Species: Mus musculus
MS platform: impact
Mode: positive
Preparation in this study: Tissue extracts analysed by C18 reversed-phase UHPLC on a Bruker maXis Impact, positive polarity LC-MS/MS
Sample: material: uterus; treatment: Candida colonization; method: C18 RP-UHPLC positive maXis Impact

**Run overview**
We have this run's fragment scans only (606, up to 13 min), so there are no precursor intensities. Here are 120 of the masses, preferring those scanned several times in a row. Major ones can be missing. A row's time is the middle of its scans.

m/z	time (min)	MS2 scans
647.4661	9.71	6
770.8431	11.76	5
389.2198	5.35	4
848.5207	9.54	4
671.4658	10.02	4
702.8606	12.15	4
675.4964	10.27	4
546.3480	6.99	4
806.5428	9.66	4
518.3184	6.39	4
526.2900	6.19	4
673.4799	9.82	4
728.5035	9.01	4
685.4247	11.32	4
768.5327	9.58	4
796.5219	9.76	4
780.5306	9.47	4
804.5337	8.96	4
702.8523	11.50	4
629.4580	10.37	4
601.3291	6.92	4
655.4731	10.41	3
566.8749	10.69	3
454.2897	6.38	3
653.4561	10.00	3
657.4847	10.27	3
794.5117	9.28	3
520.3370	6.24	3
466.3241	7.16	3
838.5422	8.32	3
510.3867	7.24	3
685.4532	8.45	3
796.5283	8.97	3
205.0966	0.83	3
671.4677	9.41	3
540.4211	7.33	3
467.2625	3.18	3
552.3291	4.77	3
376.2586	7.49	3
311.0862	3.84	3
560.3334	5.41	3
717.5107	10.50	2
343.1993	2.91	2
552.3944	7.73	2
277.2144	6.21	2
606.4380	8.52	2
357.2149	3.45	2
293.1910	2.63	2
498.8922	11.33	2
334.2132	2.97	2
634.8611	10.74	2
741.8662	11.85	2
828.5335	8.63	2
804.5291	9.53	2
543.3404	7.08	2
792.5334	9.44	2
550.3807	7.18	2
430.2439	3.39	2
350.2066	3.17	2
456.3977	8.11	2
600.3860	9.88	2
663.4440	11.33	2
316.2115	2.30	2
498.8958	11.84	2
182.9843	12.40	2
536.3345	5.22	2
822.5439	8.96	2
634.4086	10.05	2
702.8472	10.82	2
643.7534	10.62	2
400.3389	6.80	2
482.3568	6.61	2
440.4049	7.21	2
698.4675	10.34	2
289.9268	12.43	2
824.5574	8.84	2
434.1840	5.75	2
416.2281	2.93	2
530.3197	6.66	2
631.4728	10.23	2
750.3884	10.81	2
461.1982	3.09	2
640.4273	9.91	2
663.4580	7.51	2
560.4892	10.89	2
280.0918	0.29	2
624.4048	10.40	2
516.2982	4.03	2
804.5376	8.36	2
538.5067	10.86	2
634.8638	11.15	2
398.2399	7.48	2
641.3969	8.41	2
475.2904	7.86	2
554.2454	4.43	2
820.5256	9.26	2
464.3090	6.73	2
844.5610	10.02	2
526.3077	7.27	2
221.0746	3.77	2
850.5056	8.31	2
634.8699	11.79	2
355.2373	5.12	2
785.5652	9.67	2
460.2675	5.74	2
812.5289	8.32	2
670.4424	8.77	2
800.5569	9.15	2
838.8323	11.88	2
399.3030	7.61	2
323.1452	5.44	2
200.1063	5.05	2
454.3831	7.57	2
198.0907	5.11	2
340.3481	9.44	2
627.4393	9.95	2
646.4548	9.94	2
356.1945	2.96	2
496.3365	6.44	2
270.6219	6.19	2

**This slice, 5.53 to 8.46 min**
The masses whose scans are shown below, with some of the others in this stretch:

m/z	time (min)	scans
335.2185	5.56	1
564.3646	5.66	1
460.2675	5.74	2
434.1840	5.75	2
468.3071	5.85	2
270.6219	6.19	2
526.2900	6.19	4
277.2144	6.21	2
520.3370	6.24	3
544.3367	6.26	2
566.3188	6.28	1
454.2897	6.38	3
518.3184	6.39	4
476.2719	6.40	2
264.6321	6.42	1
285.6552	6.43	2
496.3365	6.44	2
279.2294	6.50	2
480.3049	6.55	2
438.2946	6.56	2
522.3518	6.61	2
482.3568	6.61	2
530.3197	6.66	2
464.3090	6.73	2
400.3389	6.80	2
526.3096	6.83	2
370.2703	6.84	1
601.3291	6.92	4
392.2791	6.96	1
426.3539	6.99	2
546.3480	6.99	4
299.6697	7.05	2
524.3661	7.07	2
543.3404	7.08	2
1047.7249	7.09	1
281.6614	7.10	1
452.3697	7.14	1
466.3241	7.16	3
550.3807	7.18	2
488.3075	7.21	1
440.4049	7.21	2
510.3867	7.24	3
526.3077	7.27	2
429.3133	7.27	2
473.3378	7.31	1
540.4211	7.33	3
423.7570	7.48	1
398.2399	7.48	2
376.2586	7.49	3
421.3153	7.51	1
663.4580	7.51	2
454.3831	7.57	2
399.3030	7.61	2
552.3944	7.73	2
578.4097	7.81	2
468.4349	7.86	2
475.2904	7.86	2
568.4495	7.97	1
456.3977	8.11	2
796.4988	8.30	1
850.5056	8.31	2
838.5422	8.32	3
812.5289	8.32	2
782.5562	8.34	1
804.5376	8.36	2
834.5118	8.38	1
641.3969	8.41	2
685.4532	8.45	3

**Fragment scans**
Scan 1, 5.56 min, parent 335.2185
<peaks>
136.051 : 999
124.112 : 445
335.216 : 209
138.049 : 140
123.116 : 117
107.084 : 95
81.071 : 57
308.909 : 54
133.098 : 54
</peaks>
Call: Best ion formula, uncertain: C20H31O4+. A better scan would help confirm this.
Assigned peaks: 81.071: C6H9+; 107.084: C8H11+; 123.116: C9H15+; 335.216: precursor

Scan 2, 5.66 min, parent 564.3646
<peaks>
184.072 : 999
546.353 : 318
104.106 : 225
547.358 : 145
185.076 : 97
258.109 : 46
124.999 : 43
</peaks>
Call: Probably PC 20:1, C28H54NO8P, as [M+H]+.
Assigned peaks: 104.106: C5H14NO+; 124.999: C2H6O4P+; 546.353: C28H53NO7P+

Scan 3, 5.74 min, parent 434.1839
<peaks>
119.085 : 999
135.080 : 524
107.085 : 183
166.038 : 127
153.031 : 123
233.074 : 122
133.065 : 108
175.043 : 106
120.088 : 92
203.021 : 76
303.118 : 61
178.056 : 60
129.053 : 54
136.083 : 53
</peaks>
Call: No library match. No formula scored well.

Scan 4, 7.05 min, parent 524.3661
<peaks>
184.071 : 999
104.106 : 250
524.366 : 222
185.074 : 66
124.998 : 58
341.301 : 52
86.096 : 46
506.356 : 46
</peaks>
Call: [M+H]+ of LPC 18:0, C26H54NO7P (rule-based lipid annotation).
Assigned peaks: 86.096: C5H12N+; 104.106: C5H14NO+; 124.998: C2H6O4P+; 341.301: C21H41O3+; 506.356: C26H53NO6P+; 524.366: precursor

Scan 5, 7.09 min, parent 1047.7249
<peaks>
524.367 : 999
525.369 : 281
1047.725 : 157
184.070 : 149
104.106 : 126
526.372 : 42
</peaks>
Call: Comes out with scan 4, and the two masses fit one molecule, C26H54NO7P, as [M+H]+ there and [2M+H]+ here. The ion is then C52H109N2O14P2+.

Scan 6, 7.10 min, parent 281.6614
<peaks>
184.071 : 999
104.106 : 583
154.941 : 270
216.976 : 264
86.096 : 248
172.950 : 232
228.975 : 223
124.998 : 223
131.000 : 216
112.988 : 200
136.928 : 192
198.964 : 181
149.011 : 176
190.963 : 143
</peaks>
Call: Reads as inorganic or metal-containing ion. A better scan would help confirm this.

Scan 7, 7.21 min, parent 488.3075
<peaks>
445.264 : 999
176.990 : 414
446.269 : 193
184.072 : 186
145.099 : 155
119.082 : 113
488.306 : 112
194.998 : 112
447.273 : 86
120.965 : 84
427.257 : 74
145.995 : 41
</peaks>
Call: Tentatively the lipid LPE O-18:1 (C23H48NO6P, [M+Na]+).
Assigned peaks: 145.995: C2H6NNaO3P+; 176.990: C3H7NaO5P+; 427.257: C21H41NaO5P+; 445.264: C21H43NaO6P+; 488.306: precursor

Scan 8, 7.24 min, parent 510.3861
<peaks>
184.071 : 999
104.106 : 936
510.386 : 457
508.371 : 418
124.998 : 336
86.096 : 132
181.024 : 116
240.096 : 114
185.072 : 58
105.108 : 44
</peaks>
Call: Ion C26H57NO6P+, likely [M+H]+ of C26H56NO6P; structure open. Class: Glycerophospholipids.
Assigned peaks: 86.096: C5H12N+; 104.106: C5H14NO+; 124.998: C2H6O4P+; 181.024: C5H10O5P+; 240.096: C8H19NO5P+; 510.386: precursor

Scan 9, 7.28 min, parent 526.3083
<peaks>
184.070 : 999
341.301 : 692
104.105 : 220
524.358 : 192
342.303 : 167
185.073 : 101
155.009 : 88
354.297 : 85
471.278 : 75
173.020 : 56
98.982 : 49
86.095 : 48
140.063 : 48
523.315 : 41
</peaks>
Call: Tentatively the lipid LPS 18:0 (C24H48NO9P, [M+H]+).
Assigned peaks: 86.095: C5H12N+; 98.982: H4O4P+; 104.105: C5H14NO+; 155.009: C3H8O5P+; 341.301: C21H41O3+; 354.297: C21H40NO3+

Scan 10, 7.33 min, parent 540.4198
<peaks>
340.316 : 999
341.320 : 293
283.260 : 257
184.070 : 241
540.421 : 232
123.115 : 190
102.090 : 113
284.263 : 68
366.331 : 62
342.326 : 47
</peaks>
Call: Ion C31H58NO6+, likely [M+H]+ of C31H57NO6; structure open. Class: Fatty Acyls. A better scan would help confirm this.
Assigned peaks: 102.090: C5H12NO+; 123.115: C9H15+; 283.260: C18H35O2+; 340.316: C21H42NO2+; 366.331: C23H44NO2+; 540.421: precursor
Structure candidates for C31H57NO6 [M+H]+, most likely first: CCCCCCCCCCCCCCCC(=O)OCCN1C(C)(C)CC(OC(=O)CCC(=O)O)CC1(C)C (in silico) (0.18); other (0.82)

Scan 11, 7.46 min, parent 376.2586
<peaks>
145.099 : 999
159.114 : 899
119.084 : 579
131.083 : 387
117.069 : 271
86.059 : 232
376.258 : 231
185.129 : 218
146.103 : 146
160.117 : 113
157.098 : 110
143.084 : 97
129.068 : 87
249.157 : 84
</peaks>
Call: Ion C26H34NO+, likely [M+H]+ of C26H33NO; structure open.
Assigned peaks: 86.059: C4H8NO+; 117.069: C9H9+; 119.084: C9H11+; 129.068: C10H9+; 131.083: C10H11+; 143.084: C11H11+; 145.099: C11H13+; 157.098: C12H13+; 159.114: C12H15+; 185.129: C14H17+; 376.258: precursor

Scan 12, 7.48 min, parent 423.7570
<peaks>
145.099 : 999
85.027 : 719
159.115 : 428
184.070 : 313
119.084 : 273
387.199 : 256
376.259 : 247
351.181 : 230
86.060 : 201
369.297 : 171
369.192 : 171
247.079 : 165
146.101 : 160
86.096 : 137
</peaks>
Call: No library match. No formula scored well. Fragments with one fitting formula: 86.096 C5H12N+, 86.060 C4H8NO+.

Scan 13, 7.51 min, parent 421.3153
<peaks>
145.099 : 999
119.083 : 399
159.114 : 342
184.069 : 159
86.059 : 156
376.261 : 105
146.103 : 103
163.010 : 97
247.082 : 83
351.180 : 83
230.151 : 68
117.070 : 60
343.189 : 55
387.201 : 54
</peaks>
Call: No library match. Tentative formulas, best first: C23H41N4O3+ 0.16. Fragments with one fitting formula: 86.059 C4H8NO+.

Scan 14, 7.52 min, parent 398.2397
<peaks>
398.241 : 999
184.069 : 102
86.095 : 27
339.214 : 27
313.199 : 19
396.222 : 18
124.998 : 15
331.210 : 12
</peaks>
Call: Appears at about the same time as scan 11, and together they fit one molecule, C26H33NO, as [M+H]+ there and [M+Na]+ here. From this scan alone: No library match. Tentative formulas, best first: C23H32N3O3+ 0.16. Fragments with one fitting formula: 86.095 C5H12N+.

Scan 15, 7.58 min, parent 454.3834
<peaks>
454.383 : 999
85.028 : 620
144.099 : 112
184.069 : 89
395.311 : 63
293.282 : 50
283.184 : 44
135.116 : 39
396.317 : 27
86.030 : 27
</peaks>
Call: Tentatively the lipid CAR 20:1 (C27H52NO4, [M]+).
Assigned peaks: 85.028: C4H5O2+; 135.116: C10H15+; 144.099: C7H14NO2+; 293.282: C20H37O+; 395.311: C24H43O4+; 454.383: precursor

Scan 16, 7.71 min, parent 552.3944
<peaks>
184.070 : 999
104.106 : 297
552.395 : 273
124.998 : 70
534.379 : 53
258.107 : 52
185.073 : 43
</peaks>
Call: Ion C28H59NO7P+, likely [M+H]+ of C28H58NO7P; structure open. Class: Glycerophospholipids.
Assigned peaks: 104.106: C5H14NO+; 124.998: C2H6O4P+; 258.107: C8H21NO6P+; 552.395: precursor

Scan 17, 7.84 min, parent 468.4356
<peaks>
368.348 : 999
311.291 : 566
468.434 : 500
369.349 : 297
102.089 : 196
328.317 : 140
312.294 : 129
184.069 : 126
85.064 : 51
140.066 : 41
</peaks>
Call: [M+H]+ of C29H57NO3; a weak lead is CCCCCCCCCCCCCCCCCC(=O)OCCN1C(C)(C)CC(O)CC1(C)C or something close to it. Class: Fatty Acyls.
Assigned peaks: 85.064: C5H9O+; 102.089: C5H12NO+; 311.291: C20H39O2+; 328.317: C20H42NO2+; 368.348: C23H46NO2+; 468.434: precursor

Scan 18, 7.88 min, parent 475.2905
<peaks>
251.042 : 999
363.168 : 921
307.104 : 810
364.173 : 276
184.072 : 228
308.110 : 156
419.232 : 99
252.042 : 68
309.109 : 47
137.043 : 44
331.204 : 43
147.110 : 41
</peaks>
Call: Tentatively bis(2,4-ditert-butylphenyl) hydrogen phosphate, CC(C)(C)c1ccc(OP(=O)(O)Oc2ccc(C(C)(C)C)cc2C(C)(C)C)c(C(C)(C)C)c1 (C28H43O4P, [M+H]+). Class: Organic phosphoric acids and derivatives.
Assigned peaks: 251.042: C12H12O4P+; 307.104: C16H20O4P+; 331.204: C17H32O4P+; 363.168: C20H28O4P+; 419.232: C24H36O4P+
Structure candidates for C28H43O4P [M+H]+, most likely first: bis(2,4-ditert-butylphenyl) hydrogen phosphate, CC(C)(C)c1ccc(OP(=O)(O)Oc2ccc(C(C)(C)C)cc2C(C)(C)C)c(C(C)(C)C)c1 (0.56); other (0.44)

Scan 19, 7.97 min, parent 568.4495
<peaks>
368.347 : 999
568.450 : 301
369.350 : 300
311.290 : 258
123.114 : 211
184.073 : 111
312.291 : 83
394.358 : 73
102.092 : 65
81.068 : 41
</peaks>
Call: Ion C33H62NO6+, likely [M+H]+ of C33H61NO6; structure open. A better scan would help confirm this.
Assigned peaks: 81.068: C6H9+; 102.092: C5H12NO+; 123.114: C9H15+; 311.290: C20H39O2+; 368.347: C23H46NO2+; 568.450: precursor
Structure candidates for C33H61NO6 [M+H]+, most likely first: CCCCCCCCCCCCCCCCCC(=O)OCCN1C(C)(C)CC(OC(=O)CCC(=O)O)CC1(C)C (in silico) (0.16); other (0.84)

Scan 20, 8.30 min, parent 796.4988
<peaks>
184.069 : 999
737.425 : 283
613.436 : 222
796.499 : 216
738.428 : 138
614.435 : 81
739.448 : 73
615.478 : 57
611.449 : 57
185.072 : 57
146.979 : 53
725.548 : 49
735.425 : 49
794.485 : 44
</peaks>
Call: Best ion formula, uncertain: C41H76NNaO10P+. Another ion of the same compound would help confirm this.
Assigned peaks: 737.425: C38H67NaO10P+; 739.448: C38H69NaO10P+; 796.499: precursor

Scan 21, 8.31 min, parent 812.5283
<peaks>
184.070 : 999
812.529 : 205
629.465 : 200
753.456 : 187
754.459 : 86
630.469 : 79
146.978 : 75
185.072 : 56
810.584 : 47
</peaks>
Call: Best ion formula, uncertain: C42H80NNaO10P+. Class: Glycerophospholipids.
Assigned peaks: 753.456: C39H71NaO10P+; 812.529: precursor

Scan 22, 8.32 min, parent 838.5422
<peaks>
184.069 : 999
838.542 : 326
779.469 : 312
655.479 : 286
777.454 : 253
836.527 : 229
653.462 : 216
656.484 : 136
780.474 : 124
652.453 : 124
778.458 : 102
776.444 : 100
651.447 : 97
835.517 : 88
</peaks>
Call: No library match. No formula scored well. Mass differences fit C3H9N to 779.469.

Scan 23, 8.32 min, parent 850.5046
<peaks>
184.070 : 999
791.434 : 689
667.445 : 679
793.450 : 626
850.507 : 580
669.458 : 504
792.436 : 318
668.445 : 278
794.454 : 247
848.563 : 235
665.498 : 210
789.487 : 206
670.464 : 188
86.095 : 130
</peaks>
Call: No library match. No formula scored well. Mass differences fit C3H9N to 791.434. Fragments with one fitting formula: 86.095 C5H12N+.

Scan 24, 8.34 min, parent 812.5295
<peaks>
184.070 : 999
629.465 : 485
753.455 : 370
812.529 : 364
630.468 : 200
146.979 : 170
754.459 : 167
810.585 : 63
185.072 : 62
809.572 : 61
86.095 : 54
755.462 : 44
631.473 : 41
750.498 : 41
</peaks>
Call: Best ion formula, uncertain: C42H80NNaO10P+. Class: Glycerophospholipids.
Assigned peaks: 86.095: C5H12N+; 753.455: C39H71NaO10P+; 812.529: precursor

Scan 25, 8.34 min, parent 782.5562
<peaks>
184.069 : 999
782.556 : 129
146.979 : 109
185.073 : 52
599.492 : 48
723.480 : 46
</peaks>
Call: Best ion formula, uncertain: C44H81NO8P+. Class: Glycerophospholipids.

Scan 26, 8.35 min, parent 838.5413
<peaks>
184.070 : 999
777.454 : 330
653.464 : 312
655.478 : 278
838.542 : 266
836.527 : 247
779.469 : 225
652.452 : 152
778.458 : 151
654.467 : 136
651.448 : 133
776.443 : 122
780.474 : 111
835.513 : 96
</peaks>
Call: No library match. No formula scored well. Mass differences fit C3H9N to 779.469.

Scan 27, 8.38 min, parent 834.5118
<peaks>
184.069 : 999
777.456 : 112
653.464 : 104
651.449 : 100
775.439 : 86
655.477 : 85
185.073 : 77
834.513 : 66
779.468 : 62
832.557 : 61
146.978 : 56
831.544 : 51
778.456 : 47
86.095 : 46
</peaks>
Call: Best ion formula, uncertain: C44H78NNaO10P+. Class: Glycerophospholipids.
Assigned peaks: 86.095: C5H12N+; 775.439: C41H69NaO10P+; 777.456: C41H71NaO10P+; 778.456: C40H70NNaO10P+; 834.513: precursor

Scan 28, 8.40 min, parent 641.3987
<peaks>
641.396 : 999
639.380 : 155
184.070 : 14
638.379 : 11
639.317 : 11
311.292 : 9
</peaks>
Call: Best ion formula, uncertain: C36H58NaO8+. A better scan would help confirm this.

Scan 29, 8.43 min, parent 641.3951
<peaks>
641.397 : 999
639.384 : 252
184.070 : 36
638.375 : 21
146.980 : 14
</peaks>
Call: Best ion formula, uncertain: C36H58NaO8+. A better scan would help confirm this.

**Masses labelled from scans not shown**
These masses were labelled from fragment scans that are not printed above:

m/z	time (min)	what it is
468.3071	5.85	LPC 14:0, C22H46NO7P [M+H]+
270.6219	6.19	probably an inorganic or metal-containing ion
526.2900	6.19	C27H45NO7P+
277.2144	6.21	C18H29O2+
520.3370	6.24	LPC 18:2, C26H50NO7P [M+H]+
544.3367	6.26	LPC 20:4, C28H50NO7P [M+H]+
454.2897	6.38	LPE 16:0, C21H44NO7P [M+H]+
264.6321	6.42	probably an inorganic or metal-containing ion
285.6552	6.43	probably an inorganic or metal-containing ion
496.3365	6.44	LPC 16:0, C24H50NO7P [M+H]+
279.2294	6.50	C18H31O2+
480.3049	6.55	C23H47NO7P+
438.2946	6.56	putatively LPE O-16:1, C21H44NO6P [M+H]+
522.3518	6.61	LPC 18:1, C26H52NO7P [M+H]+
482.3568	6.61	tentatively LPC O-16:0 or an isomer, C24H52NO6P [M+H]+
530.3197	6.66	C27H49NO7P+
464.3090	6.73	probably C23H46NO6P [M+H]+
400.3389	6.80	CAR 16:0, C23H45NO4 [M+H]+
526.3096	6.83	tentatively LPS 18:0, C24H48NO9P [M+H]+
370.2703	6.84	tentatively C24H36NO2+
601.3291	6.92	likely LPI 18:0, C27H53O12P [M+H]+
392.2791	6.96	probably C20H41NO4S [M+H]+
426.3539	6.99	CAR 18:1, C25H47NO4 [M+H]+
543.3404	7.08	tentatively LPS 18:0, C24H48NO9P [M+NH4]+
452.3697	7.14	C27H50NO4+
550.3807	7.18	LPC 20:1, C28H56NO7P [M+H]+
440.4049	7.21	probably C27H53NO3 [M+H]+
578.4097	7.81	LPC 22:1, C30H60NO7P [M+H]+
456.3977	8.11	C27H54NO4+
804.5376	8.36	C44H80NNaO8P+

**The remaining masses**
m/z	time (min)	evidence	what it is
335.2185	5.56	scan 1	tentatively C20H31O4+
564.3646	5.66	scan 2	likely PC 20:1, C28H54NO8P [M+H]+
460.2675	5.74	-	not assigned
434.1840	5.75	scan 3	not assigned
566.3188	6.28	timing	probably [M+Na]+ of the molecule that gives 544.3367 (LPC 20:4)
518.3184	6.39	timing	probably [M+Na]+ of the molecule that gives 496.3365 (LPC 16:0)
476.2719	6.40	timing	probably [M+Na]+ of the molecule that gives 454.2897 (LPE 16:0)
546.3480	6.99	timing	probably [M+Na]+ of the molecule that gives 524.3661 (LPC 18:0)
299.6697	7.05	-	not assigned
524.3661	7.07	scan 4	LPC 18:0, C26H54NO7P [M+H]+
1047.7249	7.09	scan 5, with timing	probably [2M+H]+ of the molecule that gives 524.3661 (LPC 18:0)
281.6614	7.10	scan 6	probably an inorganic or metal-containing ion
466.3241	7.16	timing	probably [M+H]+ of the molecule that gives 488.3075 (tentatively LPE O-18:1)
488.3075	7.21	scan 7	tentatively LPE O-18:1, C23H48NO6P [M+Na]+
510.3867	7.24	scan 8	probably C26H56NO6P [M+H]+
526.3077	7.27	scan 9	tentatively LPS 18:0, C24H48NO9P [M+H]+
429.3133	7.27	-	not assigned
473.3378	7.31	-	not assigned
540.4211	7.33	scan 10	probably C31H57NO6 [M+H]+
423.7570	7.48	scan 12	not assigned
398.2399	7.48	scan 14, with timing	probably [M+Na]+ of the molecule that gives 376.2586 (C26H33NO)
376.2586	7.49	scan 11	probably C26H33NO [M+H]+
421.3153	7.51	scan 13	not assigned
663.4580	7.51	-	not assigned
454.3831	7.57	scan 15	tentatively CAR 20:1, C27H52NO4 [M]+
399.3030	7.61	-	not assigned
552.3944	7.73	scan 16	probably C28H58NO7P [M+H]+
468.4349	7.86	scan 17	tentatively CCCCCCCCCCCCCCCCCC(=O)OCCN1C(C)(C)CC(O)CC1(C)C or an isomer, C29H57NO3 [M+H]+, usually a lab contaminant
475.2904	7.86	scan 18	tentatively bis(2,4-ditert-butylphenyl) hydrogen phosphate, C28H43O4P [M+H]+, usually a lab contaminant
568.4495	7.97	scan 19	probably C33H61NO6 [M+H]+
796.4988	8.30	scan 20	tentatively C41H76NNaO10P+
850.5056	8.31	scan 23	not assigned
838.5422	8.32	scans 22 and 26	not assigned
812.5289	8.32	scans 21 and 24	tentatively C42H80NNaO10P+
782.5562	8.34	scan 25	tentatively C44H81NO8P+
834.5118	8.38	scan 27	tentatively C44H78NNaO10P+
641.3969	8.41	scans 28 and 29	tentatively C36H58NaO8+
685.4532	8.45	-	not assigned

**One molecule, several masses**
- At 6.26 min, 2 masses probably come from one molecule, LPC 20:4 (C28H50NO7P): 544.3367 [M+H]+ and 566.3188 [M+Na]+.
- At 6.38 min, 2 masses probably come from one molecule, LPE 16:0 (C21H44NO7P): 454.2897 [M+H]+ and 476.2719 [M+Na]+.
- At 6.44 min, 2 masses probably come from one molecule, LPC 16:0 (C24H50NO7P): 496.3365 [M+H]+ and 518.3184 [M+Na]+.
- At 7.07 min, 3 masses probably come from one molecule, LPC 18:0 (C26H54NO7P): 524.3661 [M+H]+, 546.3480 [M+Na]+ and 1047.7249 [2M+H]+.
- At 7.21 min, 2 masses probably come from one molecule, tentatively LPE O-18:1 (C23H48NO6P): 488.3075 [M+Na]+ and 466.3241 [M+H]+.
- At 7.49 min, 2 masses probably come from one molecule, C26H33NO: 376.2586 [M+H]+ and 398.2399 [M+Na]+.